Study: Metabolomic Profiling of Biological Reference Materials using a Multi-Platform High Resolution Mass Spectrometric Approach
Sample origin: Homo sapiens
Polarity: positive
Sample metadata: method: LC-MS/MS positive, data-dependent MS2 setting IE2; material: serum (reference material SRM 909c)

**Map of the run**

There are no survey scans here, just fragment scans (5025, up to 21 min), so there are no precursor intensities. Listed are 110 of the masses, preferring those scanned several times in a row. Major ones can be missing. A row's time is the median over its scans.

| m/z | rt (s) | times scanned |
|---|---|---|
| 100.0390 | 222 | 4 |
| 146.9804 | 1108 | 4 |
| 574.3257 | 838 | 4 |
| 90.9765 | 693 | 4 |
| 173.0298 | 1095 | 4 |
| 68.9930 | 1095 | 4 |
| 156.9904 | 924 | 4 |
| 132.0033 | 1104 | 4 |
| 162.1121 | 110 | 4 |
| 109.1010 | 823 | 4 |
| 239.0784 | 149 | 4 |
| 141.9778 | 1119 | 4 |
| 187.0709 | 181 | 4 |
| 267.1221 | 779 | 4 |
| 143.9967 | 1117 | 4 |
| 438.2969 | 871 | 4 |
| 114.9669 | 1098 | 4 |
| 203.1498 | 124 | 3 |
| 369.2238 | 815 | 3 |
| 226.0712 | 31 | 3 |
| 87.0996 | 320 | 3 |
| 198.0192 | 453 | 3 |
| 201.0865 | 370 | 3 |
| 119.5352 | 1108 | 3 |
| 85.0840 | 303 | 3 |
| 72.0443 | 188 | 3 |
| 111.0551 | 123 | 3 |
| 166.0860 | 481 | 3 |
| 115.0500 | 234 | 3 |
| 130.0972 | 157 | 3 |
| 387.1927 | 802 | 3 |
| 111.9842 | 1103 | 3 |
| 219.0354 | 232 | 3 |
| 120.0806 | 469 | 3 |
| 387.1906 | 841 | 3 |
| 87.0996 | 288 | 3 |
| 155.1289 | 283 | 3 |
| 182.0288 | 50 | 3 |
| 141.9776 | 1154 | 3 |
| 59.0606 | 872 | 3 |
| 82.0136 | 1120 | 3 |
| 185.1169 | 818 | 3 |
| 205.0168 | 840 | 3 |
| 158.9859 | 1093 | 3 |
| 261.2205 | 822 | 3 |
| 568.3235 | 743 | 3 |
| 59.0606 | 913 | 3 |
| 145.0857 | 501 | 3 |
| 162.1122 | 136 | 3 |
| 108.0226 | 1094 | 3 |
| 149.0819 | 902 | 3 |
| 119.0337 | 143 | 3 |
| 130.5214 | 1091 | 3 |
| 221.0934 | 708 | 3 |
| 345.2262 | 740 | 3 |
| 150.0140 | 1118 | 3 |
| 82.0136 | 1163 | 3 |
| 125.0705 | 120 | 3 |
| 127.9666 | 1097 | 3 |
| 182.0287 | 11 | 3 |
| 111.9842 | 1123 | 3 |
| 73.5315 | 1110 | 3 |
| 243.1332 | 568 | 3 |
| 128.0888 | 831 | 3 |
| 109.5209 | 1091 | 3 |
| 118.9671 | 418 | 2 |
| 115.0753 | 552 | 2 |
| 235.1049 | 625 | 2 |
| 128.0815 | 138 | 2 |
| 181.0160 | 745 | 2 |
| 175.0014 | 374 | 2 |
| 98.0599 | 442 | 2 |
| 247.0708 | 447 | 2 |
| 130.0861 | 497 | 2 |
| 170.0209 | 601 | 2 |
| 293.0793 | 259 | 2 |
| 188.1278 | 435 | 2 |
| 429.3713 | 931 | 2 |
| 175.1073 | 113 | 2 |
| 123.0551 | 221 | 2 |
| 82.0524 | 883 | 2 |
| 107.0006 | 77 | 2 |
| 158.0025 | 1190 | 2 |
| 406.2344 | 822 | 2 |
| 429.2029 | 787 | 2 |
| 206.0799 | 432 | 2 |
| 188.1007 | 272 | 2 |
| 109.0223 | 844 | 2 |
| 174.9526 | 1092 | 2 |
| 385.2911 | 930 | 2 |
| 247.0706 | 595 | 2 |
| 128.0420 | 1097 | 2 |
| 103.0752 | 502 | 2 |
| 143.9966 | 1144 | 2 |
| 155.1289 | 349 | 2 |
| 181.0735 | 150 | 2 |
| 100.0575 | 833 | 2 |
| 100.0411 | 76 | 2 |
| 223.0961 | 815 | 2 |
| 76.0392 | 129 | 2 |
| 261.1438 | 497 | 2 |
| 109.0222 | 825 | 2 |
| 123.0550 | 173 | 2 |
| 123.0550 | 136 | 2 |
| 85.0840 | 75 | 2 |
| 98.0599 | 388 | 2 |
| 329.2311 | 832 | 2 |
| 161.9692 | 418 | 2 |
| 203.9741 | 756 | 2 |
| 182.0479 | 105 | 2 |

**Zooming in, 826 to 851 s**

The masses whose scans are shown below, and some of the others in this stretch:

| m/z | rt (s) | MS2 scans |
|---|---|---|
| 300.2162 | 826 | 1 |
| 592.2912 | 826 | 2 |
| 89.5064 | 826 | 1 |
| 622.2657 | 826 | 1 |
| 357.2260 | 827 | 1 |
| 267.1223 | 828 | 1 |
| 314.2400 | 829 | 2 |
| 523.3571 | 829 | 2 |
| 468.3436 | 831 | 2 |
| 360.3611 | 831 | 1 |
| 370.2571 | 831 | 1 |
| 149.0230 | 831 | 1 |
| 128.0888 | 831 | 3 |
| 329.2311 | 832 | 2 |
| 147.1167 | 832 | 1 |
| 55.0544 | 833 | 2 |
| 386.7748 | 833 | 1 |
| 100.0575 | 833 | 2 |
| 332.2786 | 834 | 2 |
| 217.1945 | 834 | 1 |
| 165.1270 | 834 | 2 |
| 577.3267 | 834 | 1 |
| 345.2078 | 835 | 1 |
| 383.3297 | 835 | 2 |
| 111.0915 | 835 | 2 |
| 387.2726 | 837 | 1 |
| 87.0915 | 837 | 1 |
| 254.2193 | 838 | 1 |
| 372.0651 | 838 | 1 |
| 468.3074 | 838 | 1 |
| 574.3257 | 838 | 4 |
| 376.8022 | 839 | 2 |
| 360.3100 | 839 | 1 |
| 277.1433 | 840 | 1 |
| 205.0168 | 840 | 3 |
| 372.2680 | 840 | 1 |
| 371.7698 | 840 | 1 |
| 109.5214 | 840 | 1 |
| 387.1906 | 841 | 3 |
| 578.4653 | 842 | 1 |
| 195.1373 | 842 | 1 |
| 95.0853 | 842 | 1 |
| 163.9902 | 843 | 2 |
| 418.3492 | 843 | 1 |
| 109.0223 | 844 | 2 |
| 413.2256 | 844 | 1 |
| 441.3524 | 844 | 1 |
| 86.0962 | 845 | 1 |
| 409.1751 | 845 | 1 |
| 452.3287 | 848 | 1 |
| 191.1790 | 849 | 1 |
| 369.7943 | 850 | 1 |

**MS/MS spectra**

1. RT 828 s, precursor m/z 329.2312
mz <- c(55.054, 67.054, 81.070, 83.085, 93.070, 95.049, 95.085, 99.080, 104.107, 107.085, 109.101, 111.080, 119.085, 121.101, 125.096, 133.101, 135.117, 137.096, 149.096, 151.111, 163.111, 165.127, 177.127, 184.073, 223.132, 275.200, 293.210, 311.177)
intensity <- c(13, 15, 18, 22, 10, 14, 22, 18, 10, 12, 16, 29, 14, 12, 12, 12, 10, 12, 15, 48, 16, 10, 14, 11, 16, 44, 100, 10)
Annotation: Ion formula C18H33O5+; adduct and structure open.
Fragment ions:
  55.054 = C4H7+
  67.054 = C5H7+
  81.070 = C6H9+
  83.085 = C6H11+
  93.070 = C7H9+
  95.049 = C6H7O+
  95.085 = C7H11+
  99.080 = C6H11O+
  107.085 = C8H11+
  109.101 = C8H13+
  111.080 = C7H11O+
  119.085 = C9H11+
  121.101 = C9H13+
  125.096 = C8H13O+
  133.101 = C10H13+
  135.117 = C10H15+
  137.096 = C9H13O+
  149.096 = C10H13O+
  151.111 = C10H15O+
  163.111 = C11H15O+
  165.127 = C11H17O+
  177.127 = C12H17O+
  275.200 = C18H27O2+ (3 H2O lost)
  293.210 = C18H29O3+ (2 H2O lost)

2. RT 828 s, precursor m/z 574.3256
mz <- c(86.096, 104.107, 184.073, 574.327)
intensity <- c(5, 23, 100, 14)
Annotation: Ion formula C26H54ClNO8P+; adduct and structure open. Class: Glycerophospholipids.
Candidates for C26H54ClNO8P [M]+, with the chance of each:
  CCCCCCCCC(O)C(Cl)CCCCCCCC(=O)OC(CO)CO[P+]([O-])(O)OCC[N+](C)(C)C (0.14)
  not listed (0.86)
Fragment ions:
  86.096 = C5H12N+
  104.107 = C5H14NO+
  574.327 = C26H54ClNO8P+ precursor

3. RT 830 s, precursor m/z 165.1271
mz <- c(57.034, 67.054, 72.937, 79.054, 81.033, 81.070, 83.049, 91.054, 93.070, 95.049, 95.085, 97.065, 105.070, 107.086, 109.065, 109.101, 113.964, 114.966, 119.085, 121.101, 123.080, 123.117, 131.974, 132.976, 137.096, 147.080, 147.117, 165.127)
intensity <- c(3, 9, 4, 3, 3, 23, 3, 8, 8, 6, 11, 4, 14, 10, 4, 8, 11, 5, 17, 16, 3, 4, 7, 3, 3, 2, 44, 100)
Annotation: Ion formula C11H17O+; adduct and structure open. Class: Organooxygen compounds.
Fragment ions:
  57.034 = C3H5O+
  67.054 = C5H7+ (C6H10O lost)
  79.054 = C6H7+ (C5H10O lost)
  81.033 = C5H5O+ (C6H12 lost)
  81.070 = C6H9+ (C5H8O lost)
  83.049 = C5H7O+ (C6H10 lost)
  91.054 = C7H7+ (C4H10O lost)
  93.070 = C7H9+ (C4H8O lost)
  95.049 = C6H7O+ (C5H10 lost)
  95.085 = C7H11+ (C4H6O lost)
  97.065 = C6H9O+ (C5H8 lost)
  105.070 = C8H9+ (C3H8O lost)
  107.086 = C8H11+ (C3H6O lost)
  109.065 = C7H9O+ (C4H8 lost)
  109.101 = C8H13+ (C3H4O lost)
  119.085 = C9H11+ (C2H6O lost)
  121.101 = C9H13+ (C2H4O lost)
  123.080 = C8H11O+ (C3H6 lost)
  123.117 = C9H15+ (C2H2O lost)
  137.096 = C9H13O+ (C2H4 lost)
  147.117 = C11H15+ (H2O lost)
  165.127 = C11H17O+ precursor

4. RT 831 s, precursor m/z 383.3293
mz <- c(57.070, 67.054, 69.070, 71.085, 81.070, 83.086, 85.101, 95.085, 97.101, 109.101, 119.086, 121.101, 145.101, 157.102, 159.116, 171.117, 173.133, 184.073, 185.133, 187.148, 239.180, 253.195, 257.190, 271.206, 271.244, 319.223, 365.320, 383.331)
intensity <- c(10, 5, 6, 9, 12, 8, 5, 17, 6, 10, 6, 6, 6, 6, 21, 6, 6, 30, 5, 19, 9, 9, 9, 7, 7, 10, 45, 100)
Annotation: Precursor loses H2O to 365.320. Small ions: 173.133 C13H17+, 171.117 C13H15+, 159.116 C12H15+, 157.102 C12H13+, 145.101 C11H13+, 121.101 C9H13+, 119.086 C9H11+, 109.101 C8H13+, 97.101 C7H13+, 95.085 C7H11+, 85.101 C6H13+, 83.086 C6H11+, 81.070 C6H9+, 71.085 C5H11+, 69.070 C5H9+, 67.054 C5H7+, 57.070 C4H9+. No confident formula. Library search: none.

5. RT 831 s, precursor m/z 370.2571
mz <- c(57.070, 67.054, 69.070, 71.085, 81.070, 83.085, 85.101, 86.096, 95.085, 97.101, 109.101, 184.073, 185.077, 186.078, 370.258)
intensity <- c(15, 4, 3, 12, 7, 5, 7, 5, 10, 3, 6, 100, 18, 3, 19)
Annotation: Small ions: 109.101 C8H13+, 95.085 C7H11+, 86.096 C5H12N+, 85.101 C6H13+, 83.085 C6H11+, 81.070 C6H9+, 71.085 C5H11+, 57.070 C4H9+. No confident formula. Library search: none.

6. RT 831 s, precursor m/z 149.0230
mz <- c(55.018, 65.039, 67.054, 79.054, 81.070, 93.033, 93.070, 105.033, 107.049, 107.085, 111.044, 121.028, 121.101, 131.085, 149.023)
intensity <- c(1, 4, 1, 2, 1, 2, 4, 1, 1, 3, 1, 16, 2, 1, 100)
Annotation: Ion formula C8H5O3+; adduct and structure open.
Fragment ions:
  65.039 = C5H5+ (C3O3 lost)
  93.033 = C6H5O+ (C2O2 lost)
  105.033 = C7H5O+ (CO2 lost)
  121.028 = C7H5O2+ (CO lost)
  149.023 = C8H5O3+ precursor

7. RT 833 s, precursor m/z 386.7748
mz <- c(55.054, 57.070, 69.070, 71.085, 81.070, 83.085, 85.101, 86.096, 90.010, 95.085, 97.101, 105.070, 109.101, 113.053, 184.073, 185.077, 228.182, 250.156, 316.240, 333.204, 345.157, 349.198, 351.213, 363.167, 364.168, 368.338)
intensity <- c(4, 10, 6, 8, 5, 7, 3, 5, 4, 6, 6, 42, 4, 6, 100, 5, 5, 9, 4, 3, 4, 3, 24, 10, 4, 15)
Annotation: Small ions: 105.070 C8H9+, 97.101 C7H13+, 95.085 C7H11+, 86.096 C5H12N+, 83.085 C6H11+, 71.085 C5H11+, 69.070 C5H9+, 57.070 C4H9+. No confident formula. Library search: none.

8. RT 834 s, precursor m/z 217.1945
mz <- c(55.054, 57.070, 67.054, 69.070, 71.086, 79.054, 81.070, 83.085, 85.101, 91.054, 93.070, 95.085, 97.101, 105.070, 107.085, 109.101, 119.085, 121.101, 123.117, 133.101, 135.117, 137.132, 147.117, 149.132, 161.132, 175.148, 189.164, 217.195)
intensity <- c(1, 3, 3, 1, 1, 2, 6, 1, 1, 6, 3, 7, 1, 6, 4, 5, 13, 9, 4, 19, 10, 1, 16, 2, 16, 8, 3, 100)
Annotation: Ion formula C16H25+; adduct and structure open.
Fragment ions:
  55.054 = C4H7+
  57.070 = C4H9+
  67.054 = C5H7+
  69.070 = C5H9+
  71.086 = C5H11+
  79.054 = C6H7+
  81.070 = C6H9+
  83.085 = C6H11+
  91.054 = C7H7+
  93.070 = C7H9+
  95.085 = C7H11+
  97.101 = C7H13+
  105.070 = C8H9+
  107.085 = C8H11+
  109.101 = C8H13+
  119.085 = C9H11+ (C7H14 lost)
  121.101 = C9H13+ (C7H12 lost)
  123.117 = C9H15+ (C7H10 lost)
  133.101 = C10H13+ (C6H12 lost)
  135.117 = C10H15+ (C6H10 lost)
  137.132 = C10H17+ (C6H8 lost)
  147.117 = C11H15+ (C5H10 lost)
  149.132 = C11H17+ (C5H8 lost)
  161.132 = C12H17+ (C4H8 lost)
  175.148 = C13H19+ (C3H6 lost)
  189.164 = C14H21+ (C2H4 lost)
  217.195 = C16H25+ precursor

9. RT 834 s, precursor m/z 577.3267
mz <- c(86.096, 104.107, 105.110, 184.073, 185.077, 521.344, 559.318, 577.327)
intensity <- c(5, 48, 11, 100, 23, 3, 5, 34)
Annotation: Candidate ion formulas, none certain: C34H45N2O6+ 0.80. If right, neutral C34H44N2O6, [M+H]+. If C34H45N2O6+: fragment formulas: 559.318 C34H43N2O5+, 104.107 C5H14NO+, 86.096 C5H12N+. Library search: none.

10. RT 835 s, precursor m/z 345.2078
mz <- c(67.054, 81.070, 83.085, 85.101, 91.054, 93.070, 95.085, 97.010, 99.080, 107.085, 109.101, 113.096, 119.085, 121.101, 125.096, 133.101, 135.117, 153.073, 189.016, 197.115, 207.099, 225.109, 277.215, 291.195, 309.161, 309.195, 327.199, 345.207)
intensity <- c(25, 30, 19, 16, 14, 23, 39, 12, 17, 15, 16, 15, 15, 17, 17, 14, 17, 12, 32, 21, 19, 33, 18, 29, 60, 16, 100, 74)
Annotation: Small ions: 135.117 C10H15+, 133.101 C10H13+, 125.096 C8H13O+, 121.101 C9H13+, 119.085 C9H11+, 113.096 C7H13O+, 109.101 C8H13+, 107.085 C8H11+, 99.080 C6H11O+, 95.085 C7H11+, 93.070 C7H9+, 91.054 C7H7+, 85.101 C6H13+, 83.085 C6H11+, 81.070 C6H9+, 67.054 C5H7+. No confident formula. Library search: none.

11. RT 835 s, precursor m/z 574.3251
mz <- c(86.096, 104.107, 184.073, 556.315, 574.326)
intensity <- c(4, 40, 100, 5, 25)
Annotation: Ion formula C26H54ClNO8P+; adduct and structure open. Class: Glycerophospholipids.
Candidates for C26H54ClNO8P [M]+, with the chance of each:
  CCCCCCCCC(O)C(Cl)CCCCCCCC(=O)OC(CO)CO[P+]([O-])(O)OCC[N+](C)(C)C (0.14)
  not listed (0.86)
Fragment ions:
  86.096 = C5H12N+
  104.107 = C5H14NO+
  556.315 = C26H52ClNO7P+ (H2O lost)
  574.326 = C26H54ClNO8P+ precursor

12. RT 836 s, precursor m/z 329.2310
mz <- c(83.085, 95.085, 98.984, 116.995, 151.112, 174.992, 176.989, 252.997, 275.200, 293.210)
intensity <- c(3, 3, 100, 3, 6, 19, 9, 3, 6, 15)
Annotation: Best ion formula, uncertain: C18H33O5+. Much of the strong signal is not assigned to this ion.

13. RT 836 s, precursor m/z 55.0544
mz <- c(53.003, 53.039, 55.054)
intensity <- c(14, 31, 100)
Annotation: Ion formula C4H7+; adduct and structure open. Possibly formed in the source.

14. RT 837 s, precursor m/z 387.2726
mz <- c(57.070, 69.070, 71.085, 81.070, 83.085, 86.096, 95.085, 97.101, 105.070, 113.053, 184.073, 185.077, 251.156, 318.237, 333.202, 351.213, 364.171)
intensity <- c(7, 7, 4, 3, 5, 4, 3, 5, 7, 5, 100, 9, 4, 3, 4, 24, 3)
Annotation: Small ions: 105.070 C8H9+, 97.101 C7H13+, 83.085 C6H11+, 69.070 C5H9+, 57.070 C4H9+. No confident formula. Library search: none.

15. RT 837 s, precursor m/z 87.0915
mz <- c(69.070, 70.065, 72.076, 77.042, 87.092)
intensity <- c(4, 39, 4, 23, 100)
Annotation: Ion C4H11N2+, likely [M+H]+ of C4H10N2; structure open.
Candidates for C4H10N2 [M+H]+, with the chance of each:
  Piperazine, C1CNCCN1 (0.34)
  butanimidamide, CCCC(=N)N (0.11)
  not listed (0.55)
Fragment ions:
  70.065 = C4H8N+ (NH3 lost)
  87.092 = C4H11N2+ precursor

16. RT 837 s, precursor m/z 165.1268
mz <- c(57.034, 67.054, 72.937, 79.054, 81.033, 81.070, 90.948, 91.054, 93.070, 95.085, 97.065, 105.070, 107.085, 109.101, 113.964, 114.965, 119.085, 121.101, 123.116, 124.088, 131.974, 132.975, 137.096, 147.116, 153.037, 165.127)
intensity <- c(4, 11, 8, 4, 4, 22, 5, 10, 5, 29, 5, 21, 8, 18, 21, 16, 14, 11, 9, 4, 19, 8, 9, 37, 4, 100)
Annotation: Ion formula C11H17O+; adduct and structure open. Class: Organooxygen compounds.
Fragment ions:
  57.034 = C3H5O+
  67.054 = C5H7+ (C6H10O lost)
  79.054 = C6H7+ (C5H10O lost)
  81.033 = C5H5O+ (C6H12 lost)
  81.070 = C6H9+ (C5H8O lost)
  91.054 = C7H7+ (C4H10O lost)
  93.070 = C7H9+ (C4H8O lost)
  95.085 = C7H11+ (C4H6O lost)
  97.065 = C6H9O+ (C5H8 lost)
  105.070 = C8H9+ (C3H8O lost)
  107.085 = C8H11+ (C3H6O lost)
  109.101 = C8H13+ (C3H4O lost)
  119.085 = C9H11+ (C2H6O lost)
  121.101 = C9H13+ (C2H4O lost)
  123.116 = C9H15+ (C2H2O lost)
  137.096 = C9H13O+ (C2H4 lost)
  147.116 = C11H15+ (H2O lost)
  165.127 = C11H17O+ precursor

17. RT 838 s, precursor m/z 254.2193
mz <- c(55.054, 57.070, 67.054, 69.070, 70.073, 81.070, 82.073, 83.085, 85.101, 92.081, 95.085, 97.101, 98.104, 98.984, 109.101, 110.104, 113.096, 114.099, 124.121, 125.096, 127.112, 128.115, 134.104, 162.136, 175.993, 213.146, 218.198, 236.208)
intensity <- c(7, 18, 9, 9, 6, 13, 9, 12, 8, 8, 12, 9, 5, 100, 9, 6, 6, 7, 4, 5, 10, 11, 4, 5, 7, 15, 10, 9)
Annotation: Best ion formula, uncertain: C16H29O2+. The selected precursor is its M+1 isotope peak.

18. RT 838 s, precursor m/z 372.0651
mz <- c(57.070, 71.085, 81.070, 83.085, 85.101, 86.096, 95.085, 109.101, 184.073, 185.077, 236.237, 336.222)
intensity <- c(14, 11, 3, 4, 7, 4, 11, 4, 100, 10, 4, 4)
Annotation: Small ions: 95.085 C7H11+, 85.101 C6H13+, 71.085 C5H11+, 57.070 C4H9+. No confident formula. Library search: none.

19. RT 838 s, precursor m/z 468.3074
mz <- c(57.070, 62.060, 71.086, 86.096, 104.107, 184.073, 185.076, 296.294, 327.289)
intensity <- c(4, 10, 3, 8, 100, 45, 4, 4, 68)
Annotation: Ion formula C22H47NO7P+; adduct and structure open. Class: Glycerophospholipids.
Fragment ions:
  62.060 = C2H8NO+
  86.096 = C5H12N+
  104.107 = C5H14NO+
  184.073 = C5H15NO4P+
  327.289 = C20H39O3+

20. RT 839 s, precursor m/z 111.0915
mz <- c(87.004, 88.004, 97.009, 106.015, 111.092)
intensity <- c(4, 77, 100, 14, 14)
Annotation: Ion formula C6H11N2+; adduct and structure open. A better scan would help confirm this. Much of the strong signal is not assigned to this ion.

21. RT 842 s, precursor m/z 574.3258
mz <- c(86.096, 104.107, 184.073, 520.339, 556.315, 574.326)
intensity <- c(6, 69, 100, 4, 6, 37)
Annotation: Ion formula C26H54ClNO8P+; adduct and structure open. Class: Glycerophospholipids.
Candidates for C26H54ClNO8P [M]+, with the chance of each:
  CCCCCCCCC(O)C(Cl)CCCCCCCC(=O)OC(CO)CO[P+]([O-])(O)OCC[N+](C)(C)C (0.14)
  not listed (0.86)
Fragment ions:
  86.096 = C5H12N+
  104.107 = C5H14NO+
  556.315 = C26H52ClNO7P+ (H2O lost)
  574.326 = C26H54ClNO8P+ precursor

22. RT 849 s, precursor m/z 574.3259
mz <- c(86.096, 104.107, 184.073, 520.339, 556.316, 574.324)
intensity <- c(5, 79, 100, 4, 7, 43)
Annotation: Ion formula C26H54ClNO8P+; adduct and structure open. Class: Glycerophospholipids.
Candidates for C26H54ClNO8P [M]+, with the chance of each:
  CCCCCCCCC(O)C(Cl)CCCCCCCC(=O)OC(CO)CO[P+]([O-])(O)OCC[N+](C)(C)C (0.14)
  not listed (0.86)
Fragment ions:
  86.096 = C5H12N+
  104.107 = C5H14NO+
  520.339 = C26H51NO7P+
  556.316 = C26H52ClNO7P+ (H2O lost)
  574.324 = C26H54ClNO8P+ precursor

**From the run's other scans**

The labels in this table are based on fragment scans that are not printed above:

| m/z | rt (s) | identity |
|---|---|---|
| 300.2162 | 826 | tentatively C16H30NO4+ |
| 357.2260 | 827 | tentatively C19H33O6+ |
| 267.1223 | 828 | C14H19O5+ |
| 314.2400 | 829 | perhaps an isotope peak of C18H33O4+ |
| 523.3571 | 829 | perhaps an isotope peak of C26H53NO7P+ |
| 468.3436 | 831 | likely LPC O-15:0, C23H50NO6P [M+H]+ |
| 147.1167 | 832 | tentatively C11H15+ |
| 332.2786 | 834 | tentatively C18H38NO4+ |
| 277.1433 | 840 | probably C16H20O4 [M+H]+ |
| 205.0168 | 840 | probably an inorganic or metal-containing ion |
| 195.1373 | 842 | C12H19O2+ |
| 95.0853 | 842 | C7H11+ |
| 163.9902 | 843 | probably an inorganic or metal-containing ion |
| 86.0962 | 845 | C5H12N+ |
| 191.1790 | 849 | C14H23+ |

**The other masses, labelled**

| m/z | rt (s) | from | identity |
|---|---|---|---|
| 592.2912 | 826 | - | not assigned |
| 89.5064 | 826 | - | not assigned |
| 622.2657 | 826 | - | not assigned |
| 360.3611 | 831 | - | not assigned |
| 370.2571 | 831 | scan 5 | not assigned |
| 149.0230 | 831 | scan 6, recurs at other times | C8H5O3+ (perhaps background, or a peak's tail) |
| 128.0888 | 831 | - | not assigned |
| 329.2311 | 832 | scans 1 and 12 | C18H33O5+ |
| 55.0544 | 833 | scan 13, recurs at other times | probably C4H7+ (perhaps background, or a peak's tail) |
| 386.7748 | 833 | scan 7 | not assigned |
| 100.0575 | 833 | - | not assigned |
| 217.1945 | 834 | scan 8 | C16H25+ |
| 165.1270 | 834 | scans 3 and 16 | C11H17O+ |
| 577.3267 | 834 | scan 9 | not assigned |
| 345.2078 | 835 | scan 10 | not assigned |
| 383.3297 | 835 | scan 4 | not assigned |
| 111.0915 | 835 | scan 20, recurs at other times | probably C6H11N2+ (the spectrum may be mixed) (perhaps background, or a peak's tail) |
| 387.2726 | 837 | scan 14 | not assigned |
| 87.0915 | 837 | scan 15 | probably C4H10N2 [M+H]+ |
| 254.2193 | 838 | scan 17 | perhaps an isotope peak of C16H29O2+ |
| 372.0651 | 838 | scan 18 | not assigned |
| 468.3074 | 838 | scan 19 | C22H47NO7P+ |
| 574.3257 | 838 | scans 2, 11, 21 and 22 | C26H54ClNO8P+ |
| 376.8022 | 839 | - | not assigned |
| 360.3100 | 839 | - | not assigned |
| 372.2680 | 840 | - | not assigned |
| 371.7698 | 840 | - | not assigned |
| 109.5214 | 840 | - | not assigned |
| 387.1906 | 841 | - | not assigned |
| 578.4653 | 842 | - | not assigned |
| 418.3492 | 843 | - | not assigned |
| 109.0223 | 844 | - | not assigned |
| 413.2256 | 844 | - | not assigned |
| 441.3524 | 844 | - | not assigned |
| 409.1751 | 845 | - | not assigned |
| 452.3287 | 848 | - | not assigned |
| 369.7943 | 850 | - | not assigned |